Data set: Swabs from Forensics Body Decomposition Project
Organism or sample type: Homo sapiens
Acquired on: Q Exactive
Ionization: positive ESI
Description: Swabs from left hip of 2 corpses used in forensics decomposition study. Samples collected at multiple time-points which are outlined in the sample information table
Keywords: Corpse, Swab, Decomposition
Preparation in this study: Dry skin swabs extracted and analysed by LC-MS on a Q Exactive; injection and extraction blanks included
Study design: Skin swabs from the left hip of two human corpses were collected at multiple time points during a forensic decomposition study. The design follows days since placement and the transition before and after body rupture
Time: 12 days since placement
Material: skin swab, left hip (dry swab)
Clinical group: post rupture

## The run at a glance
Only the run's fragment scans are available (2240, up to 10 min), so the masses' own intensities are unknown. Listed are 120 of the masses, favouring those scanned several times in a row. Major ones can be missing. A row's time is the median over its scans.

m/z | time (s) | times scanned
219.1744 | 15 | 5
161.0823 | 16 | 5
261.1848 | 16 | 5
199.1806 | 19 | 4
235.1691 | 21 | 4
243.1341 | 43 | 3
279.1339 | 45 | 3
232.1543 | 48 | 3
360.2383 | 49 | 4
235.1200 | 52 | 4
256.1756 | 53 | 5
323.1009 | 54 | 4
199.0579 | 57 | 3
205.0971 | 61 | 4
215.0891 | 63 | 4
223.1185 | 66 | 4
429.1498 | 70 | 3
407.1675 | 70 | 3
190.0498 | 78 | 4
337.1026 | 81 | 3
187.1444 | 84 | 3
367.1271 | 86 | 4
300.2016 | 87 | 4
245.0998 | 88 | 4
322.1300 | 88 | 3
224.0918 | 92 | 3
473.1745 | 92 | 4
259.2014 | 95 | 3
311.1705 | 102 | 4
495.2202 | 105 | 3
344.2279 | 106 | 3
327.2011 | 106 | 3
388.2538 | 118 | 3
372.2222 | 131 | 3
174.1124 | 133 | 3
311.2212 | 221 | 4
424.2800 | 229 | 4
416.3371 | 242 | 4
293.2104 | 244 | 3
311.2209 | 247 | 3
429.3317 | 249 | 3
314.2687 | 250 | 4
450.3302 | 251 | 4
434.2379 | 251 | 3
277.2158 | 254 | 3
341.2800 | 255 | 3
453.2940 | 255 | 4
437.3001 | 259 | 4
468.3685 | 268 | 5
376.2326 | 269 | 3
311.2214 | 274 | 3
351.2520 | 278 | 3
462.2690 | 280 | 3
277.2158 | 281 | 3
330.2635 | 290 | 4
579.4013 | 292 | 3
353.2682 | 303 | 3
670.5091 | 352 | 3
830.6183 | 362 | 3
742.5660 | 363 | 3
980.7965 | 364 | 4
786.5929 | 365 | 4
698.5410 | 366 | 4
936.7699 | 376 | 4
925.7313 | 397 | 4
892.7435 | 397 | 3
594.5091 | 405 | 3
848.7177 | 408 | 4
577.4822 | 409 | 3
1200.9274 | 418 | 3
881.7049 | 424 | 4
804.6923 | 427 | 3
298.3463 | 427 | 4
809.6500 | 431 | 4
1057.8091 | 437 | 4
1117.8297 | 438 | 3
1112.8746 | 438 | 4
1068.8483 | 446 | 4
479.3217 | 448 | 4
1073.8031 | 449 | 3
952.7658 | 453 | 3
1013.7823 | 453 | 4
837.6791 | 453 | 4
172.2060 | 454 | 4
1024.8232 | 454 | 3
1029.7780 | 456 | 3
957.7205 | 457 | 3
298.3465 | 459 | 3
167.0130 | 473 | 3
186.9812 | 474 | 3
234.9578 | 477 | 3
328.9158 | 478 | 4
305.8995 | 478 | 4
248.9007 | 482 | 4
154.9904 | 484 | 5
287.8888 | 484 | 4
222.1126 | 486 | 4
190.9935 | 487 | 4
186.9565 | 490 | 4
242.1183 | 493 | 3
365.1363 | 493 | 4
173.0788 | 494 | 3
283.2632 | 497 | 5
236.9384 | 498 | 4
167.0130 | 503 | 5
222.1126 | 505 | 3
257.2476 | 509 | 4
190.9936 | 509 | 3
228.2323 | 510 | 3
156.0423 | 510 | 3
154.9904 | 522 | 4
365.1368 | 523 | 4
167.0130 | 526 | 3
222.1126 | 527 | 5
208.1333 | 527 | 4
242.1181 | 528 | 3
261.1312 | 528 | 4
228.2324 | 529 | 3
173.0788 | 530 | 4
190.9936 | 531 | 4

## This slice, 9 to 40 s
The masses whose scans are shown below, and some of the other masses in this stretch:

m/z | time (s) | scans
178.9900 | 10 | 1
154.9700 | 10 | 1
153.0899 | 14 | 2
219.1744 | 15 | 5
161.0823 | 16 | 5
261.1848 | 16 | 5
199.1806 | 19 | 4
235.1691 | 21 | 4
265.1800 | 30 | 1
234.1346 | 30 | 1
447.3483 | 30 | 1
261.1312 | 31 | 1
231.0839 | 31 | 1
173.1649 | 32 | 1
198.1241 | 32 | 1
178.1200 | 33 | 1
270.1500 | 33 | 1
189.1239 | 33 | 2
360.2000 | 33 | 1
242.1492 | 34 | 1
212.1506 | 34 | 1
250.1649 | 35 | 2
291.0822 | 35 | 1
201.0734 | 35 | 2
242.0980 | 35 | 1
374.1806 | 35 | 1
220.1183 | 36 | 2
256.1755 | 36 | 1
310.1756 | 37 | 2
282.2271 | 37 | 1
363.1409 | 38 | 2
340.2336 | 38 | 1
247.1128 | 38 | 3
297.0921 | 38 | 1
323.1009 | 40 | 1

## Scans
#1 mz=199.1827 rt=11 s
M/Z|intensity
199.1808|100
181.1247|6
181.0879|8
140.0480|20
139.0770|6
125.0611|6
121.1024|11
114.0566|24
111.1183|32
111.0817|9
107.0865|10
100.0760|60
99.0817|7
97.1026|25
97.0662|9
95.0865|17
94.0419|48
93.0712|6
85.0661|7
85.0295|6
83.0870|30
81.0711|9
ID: By mass alone: 111.0817 C7H11O+, 95.0865 C7H11+, 81.0711 C6H9+. No formula scored well. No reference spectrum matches.

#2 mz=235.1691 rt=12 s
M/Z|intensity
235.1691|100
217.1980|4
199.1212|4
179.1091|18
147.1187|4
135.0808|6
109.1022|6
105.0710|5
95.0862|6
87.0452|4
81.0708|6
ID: The ion is C15H23O2+.
Annotated peaks: 81.0708 C6H9+; 87.0452 C4H7O2+; 95.0862 C7H11+; 105.0710 C8H9+; 109.1022 C8H13+; 135.0808 C9H11O+; 235.1691 C15H23O2+ (precursor)

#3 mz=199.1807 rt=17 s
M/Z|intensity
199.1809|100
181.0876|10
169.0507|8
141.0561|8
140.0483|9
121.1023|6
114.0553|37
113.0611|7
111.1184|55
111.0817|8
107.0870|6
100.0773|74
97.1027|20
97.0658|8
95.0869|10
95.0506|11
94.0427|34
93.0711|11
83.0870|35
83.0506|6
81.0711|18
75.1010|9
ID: Ion formula probably C11H23N2O+. This spectrum alone may not be enough to confirm it.

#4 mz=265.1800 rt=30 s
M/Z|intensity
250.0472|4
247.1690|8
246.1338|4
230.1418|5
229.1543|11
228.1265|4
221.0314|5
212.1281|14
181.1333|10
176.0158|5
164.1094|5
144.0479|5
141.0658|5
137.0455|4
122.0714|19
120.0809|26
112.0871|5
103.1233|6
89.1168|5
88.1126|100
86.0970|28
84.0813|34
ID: By mass alone: 103.1233 C5H15N2+, 88.1126 C5H14N+, 86.0970 C5H12N+, 84.0813 C5H10N+. No formula scored well. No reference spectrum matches.

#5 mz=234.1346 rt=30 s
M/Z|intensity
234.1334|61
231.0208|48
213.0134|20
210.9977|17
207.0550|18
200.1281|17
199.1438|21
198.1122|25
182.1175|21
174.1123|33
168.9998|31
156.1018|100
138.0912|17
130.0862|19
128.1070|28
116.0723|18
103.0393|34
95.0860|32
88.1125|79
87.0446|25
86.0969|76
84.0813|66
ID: Ion C10H20NO5+, likely [M+H]+ of C10H19NO5; structure open.
Annotated peaks: 84.0813 C5H10N+; 86.0969 C5H12N+; 87.0446 C4H7O2+; 88.1125 C5H14N+; 95.0860 C7H11+; 103.0393 C4H7O3+; 128.1070 C7H14NO+; 130.0862 C6H12NO2+; 138.0912 C8H12NO+; 156.1018 C8H14NO2+; 174.1123 C8H16NO3+; 198.1122 C10H16NO3+; 234.1334 C10H20NO5+ (precursor)

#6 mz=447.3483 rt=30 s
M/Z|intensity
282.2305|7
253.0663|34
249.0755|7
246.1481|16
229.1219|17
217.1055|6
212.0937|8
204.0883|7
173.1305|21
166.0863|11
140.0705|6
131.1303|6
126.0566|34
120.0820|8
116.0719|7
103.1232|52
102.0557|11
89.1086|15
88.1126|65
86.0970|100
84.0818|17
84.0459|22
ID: By mass alone: 131.1303 C5H15N4+, 120.0820 C8H10N+, 103.1232 C5H15N2+, 102.0557 C4H8NO2+, 88.1126 C5H14N+, 86.0970 C5H12N+, 84.0818 C5H10N+. No formula scored well. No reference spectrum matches.

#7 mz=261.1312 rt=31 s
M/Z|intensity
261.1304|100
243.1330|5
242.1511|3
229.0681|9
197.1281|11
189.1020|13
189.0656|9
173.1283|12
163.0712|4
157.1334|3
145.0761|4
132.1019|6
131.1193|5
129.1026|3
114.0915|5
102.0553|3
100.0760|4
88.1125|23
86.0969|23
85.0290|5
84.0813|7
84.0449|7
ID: By mass alone: 102.0553 C4H8NO2+, 88.1125 C5H14N+, 86.0969 C5H12N+, 84.0813 C5H10N+, 84.0449 C4H6NO+. No formula scored well. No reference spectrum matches.

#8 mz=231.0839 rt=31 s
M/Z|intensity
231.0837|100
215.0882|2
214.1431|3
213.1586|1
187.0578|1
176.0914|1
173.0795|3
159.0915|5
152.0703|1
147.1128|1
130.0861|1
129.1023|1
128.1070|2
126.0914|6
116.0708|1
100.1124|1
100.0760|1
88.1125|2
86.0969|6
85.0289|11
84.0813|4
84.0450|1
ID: By mass alone: 159.0915 C10H11N2+, 84.0813 C5H10N+, 84.0450 C4H6NO+. No formula scored well. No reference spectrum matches.

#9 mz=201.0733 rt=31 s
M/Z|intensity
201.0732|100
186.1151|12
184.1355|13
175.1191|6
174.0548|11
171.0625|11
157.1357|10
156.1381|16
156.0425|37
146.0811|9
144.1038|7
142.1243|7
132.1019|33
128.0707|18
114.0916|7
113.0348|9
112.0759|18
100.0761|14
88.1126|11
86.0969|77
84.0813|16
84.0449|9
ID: Neutral losses: CH2O to 171.0625. By mass alone: 84.0449 C4H6NO+. No formula scored well. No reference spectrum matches.

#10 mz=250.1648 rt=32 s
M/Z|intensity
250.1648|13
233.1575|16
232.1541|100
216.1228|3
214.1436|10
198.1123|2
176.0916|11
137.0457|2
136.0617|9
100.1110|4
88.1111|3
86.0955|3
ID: Level 3: related to *NC(C=O)C(O)C(O)C(O)CO with * = one 10:1 alkyl chain, with -C5H8 (-68.0626 Da). Ion C11H24NO5+, neutral C11H23NO5. The formula is firmer than the structure.
Annotated peaks: 176.0916 C7H14NO4+; 214.1436 C11H20NO3+; 216.1228 C10H18NO4+; 232.1541 C11H22NO4+; 250.1648 C11H24NO5+ (precursor)

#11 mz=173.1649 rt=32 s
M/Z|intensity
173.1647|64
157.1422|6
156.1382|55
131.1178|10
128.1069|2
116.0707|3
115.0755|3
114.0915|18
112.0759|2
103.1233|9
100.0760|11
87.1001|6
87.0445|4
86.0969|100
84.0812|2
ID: Ion C9H21N2O+, likely [M+H]+ of C9H20N2O; structure open. Class: Carboximidic acids and derivatives.
Annotated peaks: 86.0969 C5H12N+; 100.0760 C5H10NO+; 103.1233 C5H15N2+; 114.0915 C6H12NO+; 131.1178 C6H15N2O+; 156.1382 C9H18NO+; 173.1647 C9H21N2O+ (precursor)
Possible structures for C9H20N2O [M+H]+ (probability): N-(5-aminopentyl)butanamide, CCCC(=O)NCCCCCN (in silico), p=0.10; N-(5-aminopentyl)-2-methylpropanamide, CC(C)C(=O)NCCCCCN, p=0.09; other, p=0.81

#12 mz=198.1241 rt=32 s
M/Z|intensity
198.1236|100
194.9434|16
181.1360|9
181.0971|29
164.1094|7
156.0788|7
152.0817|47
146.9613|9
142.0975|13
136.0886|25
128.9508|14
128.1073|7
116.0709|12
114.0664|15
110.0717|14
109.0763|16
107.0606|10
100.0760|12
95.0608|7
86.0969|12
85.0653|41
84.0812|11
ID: Ion formula probably C9H16N3O2+. This spectrum alone may not be enough to confirm it.
Annotated peaks: 84.0812 C5H10N+; 85.0653 C5H9O+; 86.0969 C5H12N+; 95.0608 C5H7N2+; 100.0760 C5H10NO+; 107.0606 C6H7N2+; 109.0763 C6H9N2+; 110.0717 C5H8N3+; 114.0664 C4H8N3O+; 116.0709 C5H10NO2+; 128.1073 C7H14NO+; 142.0975 C6H12N3O+; 152.0817 C7H10N3O+; 181.0971 C9H13N2O2+; 198.1236 C9H16N3O2+ (precursor)

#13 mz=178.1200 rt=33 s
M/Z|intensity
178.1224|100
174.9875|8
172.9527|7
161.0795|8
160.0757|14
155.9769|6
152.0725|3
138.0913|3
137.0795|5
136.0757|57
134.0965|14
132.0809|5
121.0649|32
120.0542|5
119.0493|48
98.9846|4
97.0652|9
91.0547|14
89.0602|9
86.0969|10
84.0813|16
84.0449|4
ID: By mass alone: 134.0965 C9H12N+, 132.0809 C9H10N+, 97.0652 C6H9O+, 89.0602 C4H9O2+, 86.0969 C5H12N+, 84.0813 C5H10N+, 84.0449 C4H6NO+. No formula scored well. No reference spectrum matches.

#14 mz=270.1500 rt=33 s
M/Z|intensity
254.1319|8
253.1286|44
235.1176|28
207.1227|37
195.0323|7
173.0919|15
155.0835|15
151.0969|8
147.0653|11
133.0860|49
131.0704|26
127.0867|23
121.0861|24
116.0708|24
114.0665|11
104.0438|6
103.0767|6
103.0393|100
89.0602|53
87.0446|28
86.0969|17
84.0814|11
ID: Ion formula probably C17H20NO2+. This spectrum alone may not be enough to confirm it. Some main peaks are unassigned, so the spectrum may be mixed.

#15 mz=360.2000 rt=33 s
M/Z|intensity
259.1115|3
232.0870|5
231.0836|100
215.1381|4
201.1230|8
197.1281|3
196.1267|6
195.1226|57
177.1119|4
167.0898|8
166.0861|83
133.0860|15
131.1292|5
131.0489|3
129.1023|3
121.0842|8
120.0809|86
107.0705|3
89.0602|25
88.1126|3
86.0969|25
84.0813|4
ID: By mass alone: 120.0809 C8H10N+, 89.0602 C4H9O2+, 86.0969 C5H12N+. No formula scored well. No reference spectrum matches.

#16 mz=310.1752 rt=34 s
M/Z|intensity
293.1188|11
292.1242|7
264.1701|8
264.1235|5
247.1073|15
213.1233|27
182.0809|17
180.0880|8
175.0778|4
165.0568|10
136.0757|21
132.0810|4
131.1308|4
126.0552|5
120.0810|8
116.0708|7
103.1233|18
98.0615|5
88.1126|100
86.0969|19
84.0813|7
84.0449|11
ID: Ion formula probably C15H24N3O4+.
Annotated peaks: 84.0449 C4H6NO+; 84.0813 C5H10N+; 86.0969 C5H12N+; 88.1126 C5H14N+; 103.1233 C5H15N2+; 116.0708 C5H10NO2+; 120.0810 C8H10N+; 126.0552 C6H8NO2+; 132.0810 C9H10N+; 136.0757 C8H10NO+; 182.0809 C9H12NO3+; 213.1233 C10H17N2O3+; 247.1073 C13H15N2O3+; 264.1235 C14H18NO4+; 264.1701 C14H22N3O2+

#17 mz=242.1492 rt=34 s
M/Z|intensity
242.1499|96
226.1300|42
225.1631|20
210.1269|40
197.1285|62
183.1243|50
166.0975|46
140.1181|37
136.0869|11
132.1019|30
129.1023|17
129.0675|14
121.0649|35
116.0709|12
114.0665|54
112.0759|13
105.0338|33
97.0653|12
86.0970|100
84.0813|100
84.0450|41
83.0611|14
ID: Ion formula probably C11H20N3O3+.
Annotated peaks: 83.0611 C4H7N2+; 84.0450 C4H6NO+; 84.0813 C5H10N+; 86.0970 C5H12N+; 97.0653 C6H9O+; 105.0338 C7H5O+; 112.0759 C6H10NO+; 114.0665 C4H8N3O+; 121.0649 C8H9O+; 129.1023 C6H13N2O+; 132.1019 C6H14NO2+; 136.0869 C7H10N3+; 140.1181 C7H14N3+; 166.0975 C8H12N3O+; 197.1285 C10H17N2O2+; 242.1499 C11H20N3O3+ (precursor)

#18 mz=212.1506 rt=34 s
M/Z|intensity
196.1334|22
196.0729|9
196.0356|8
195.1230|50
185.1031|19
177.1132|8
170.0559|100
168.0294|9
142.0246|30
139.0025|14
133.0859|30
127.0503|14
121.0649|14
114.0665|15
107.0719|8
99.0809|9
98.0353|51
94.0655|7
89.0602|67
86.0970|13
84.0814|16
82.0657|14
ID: No formula scored well. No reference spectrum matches.

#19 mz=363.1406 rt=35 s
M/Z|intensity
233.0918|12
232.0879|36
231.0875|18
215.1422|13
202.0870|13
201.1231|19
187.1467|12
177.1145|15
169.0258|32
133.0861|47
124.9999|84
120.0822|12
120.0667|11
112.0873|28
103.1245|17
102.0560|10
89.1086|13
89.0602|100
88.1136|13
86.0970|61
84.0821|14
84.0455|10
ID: By mass alone: 120.0667 C4H10NO3+, 102.0560 C4H8NO2+, 89.0602 C4H9O2+, 86.0970 C5H12N+, 84.0455 C4H6NO+. No formula scored well. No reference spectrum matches.

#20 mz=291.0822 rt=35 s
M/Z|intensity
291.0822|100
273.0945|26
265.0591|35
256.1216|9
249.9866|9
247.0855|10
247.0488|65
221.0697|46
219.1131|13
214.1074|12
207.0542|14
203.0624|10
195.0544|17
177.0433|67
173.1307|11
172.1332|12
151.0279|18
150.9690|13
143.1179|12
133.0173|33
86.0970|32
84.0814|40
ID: By mass alone: 86.0970 C5H12N+, 84.0814 C5H10N+. No formula scored well. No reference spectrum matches.

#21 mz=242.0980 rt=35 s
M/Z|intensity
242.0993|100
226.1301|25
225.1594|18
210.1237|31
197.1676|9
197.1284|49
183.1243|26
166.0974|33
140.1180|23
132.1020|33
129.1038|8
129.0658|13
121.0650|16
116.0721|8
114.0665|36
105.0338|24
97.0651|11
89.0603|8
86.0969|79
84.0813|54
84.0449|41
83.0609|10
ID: By mass alone: 89.0603 C4H9O2+, 86.0969 C5H12N+, 84.0813 C5H10N+, 84.0449 C4H6NO+, 83.0609 C4H7N2+. No formula scored well. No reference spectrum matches.

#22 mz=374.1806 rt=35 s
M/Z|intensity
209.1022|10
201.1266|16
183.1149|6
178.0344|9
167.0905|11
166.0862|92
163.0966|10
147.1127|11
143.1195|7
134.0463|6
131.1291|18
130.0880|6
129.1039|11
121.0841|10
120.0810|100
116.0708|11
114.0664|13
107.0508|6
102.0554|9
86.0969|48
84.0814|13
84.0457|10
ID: By mass alone: 147.1127 C6H15N2O2+, 131.1291 C5H15N4+, 120.0810 C8H10N+, 116.0708 C5H10NO2+, 102.0554 C4H8NO2+, 86.0969 C5H12N+, 84.0814 C5H10N+. No formula scored well. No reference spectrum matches.

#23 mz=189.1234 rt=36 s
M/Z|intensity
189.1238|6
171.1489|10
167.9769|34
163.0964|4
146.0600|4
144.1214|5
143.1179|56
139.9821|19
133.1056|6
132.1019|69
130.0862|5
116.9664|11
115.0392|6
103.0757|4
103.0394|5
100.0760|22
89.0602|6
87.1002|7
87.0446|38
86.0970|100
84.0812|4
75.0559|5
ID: Ion C8H17N2O3+, likely [M+H]+ of C8H16N2O3; structure open. Class: Carboxylic acids and derivatives.
Annotated peaks: 75.0559 C2H7N2O+; 86.0970 C5H12N+; 87.0446 C4H7O2+; 89.0602 C4H9O2+; 100.0760 C5H10NO+; 103.0394 C4H7O3+; 103.0757 C5H11O2+; 115.0392 C5H7O3+; 130.0862 C6H12NO2+; 132.1019 C6H14NO2+; 143.1179 C7H15N2O+; 189.1238 C8H17N2O3+ (precursor)
Possible structures for C8H16N2O3 [M+H]+ (probability): Gly-Leu, CC(C)CC(NC(=O)CN)C(=O)O, p=0.35; Gly-Ile, CCC(C)C(NC(=O)CN)C(=O)O, p=0.09; other, p=0.56

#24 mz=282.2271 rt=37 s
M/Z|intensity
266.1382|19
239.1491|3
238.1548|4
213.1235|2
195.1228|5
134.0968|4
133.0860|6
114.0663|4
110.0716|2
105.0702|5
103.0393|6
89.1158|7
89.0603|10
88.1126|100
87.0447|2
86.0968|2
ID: By mass alone: 88.1126 C5H14N+. No formula scored well. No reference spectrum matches.

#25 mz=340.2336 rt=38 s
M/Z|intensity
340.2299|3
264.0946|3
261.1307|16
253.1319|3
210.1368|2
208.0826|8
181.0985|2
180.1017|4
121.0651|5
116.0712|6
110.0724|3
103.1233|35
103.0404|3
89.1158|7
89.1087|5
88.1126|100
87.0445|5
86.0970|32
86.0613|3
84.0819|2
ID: By mass alone: 116.0712 C5H10NO2+, 103.1233 C5H15N2+, 88.1126 C5H14N+, 86.0970 C5H12N+. Candidate ion formulas, none certain: C16H30N5O3+ 0.14. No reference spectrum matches.

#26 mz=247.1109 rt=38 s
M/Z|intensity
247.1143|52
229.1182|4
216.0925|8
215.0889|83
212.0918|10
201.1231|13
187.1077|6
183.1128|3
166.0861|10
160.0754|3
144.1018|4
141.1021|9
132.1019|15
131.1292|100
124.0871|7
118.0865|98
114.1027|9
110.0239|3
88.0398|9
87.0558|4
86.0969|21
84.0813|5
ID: By mass alone: 118.0865 C5H12NO2+, 88.0398 C3H6NO2+, 86.0969 C5H12N+. No formula scored well. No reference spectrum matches.

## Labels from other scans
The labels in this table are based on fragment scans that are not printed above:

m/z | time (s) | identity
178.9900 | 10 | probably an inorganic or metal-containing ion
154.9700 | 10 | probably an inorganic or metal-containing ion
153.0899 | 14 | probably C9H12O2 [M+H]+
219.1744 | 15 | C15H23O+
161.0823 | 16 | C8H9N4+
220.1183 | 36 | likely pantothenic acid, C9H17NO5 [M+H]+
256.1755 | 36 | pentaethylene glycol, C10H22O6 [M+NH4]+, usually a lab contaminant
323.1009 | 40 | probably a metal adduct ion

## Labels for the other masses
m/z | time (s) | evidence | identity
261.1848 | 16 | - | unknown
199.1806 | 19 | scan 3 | tentatively C11H23N2O+
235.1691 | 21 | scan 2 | C15H23O2+
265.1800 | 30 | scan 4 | unknown
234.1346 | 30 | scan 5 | probably C10H19NO5 [M+H]+
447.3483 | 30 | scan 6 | unknown
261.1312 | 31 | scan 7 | unknown
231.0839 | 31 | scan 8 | unknown
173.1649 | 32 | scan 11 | probably C9H20N2O [M+H]+
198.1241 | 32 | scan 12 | tentatively C9H16N3O2+
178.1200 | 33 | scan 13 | unknown
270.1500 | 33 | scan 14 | tentatively C17H20NO2+ (the spectrum may be mixed)
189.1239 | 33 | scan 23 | probably C8H16N2O3 [M+H]+
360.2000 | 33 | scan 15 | unknown
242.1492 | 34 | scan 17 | tentatively C11H20N3O3+
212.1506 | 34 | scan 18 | unknown
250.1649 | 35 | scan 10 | C11H24NO5+
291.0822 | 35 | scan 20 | unknown
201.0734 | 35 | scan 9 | unknown
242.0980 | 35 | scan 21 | unknown
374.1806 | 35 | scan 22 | unknown
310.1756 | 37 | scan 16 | tentatively C15H24N3O4+
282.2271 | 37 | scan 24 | unknown
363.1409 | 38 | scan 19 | unknown
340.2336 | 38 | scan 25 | unknown
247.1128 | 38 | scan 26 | unknown
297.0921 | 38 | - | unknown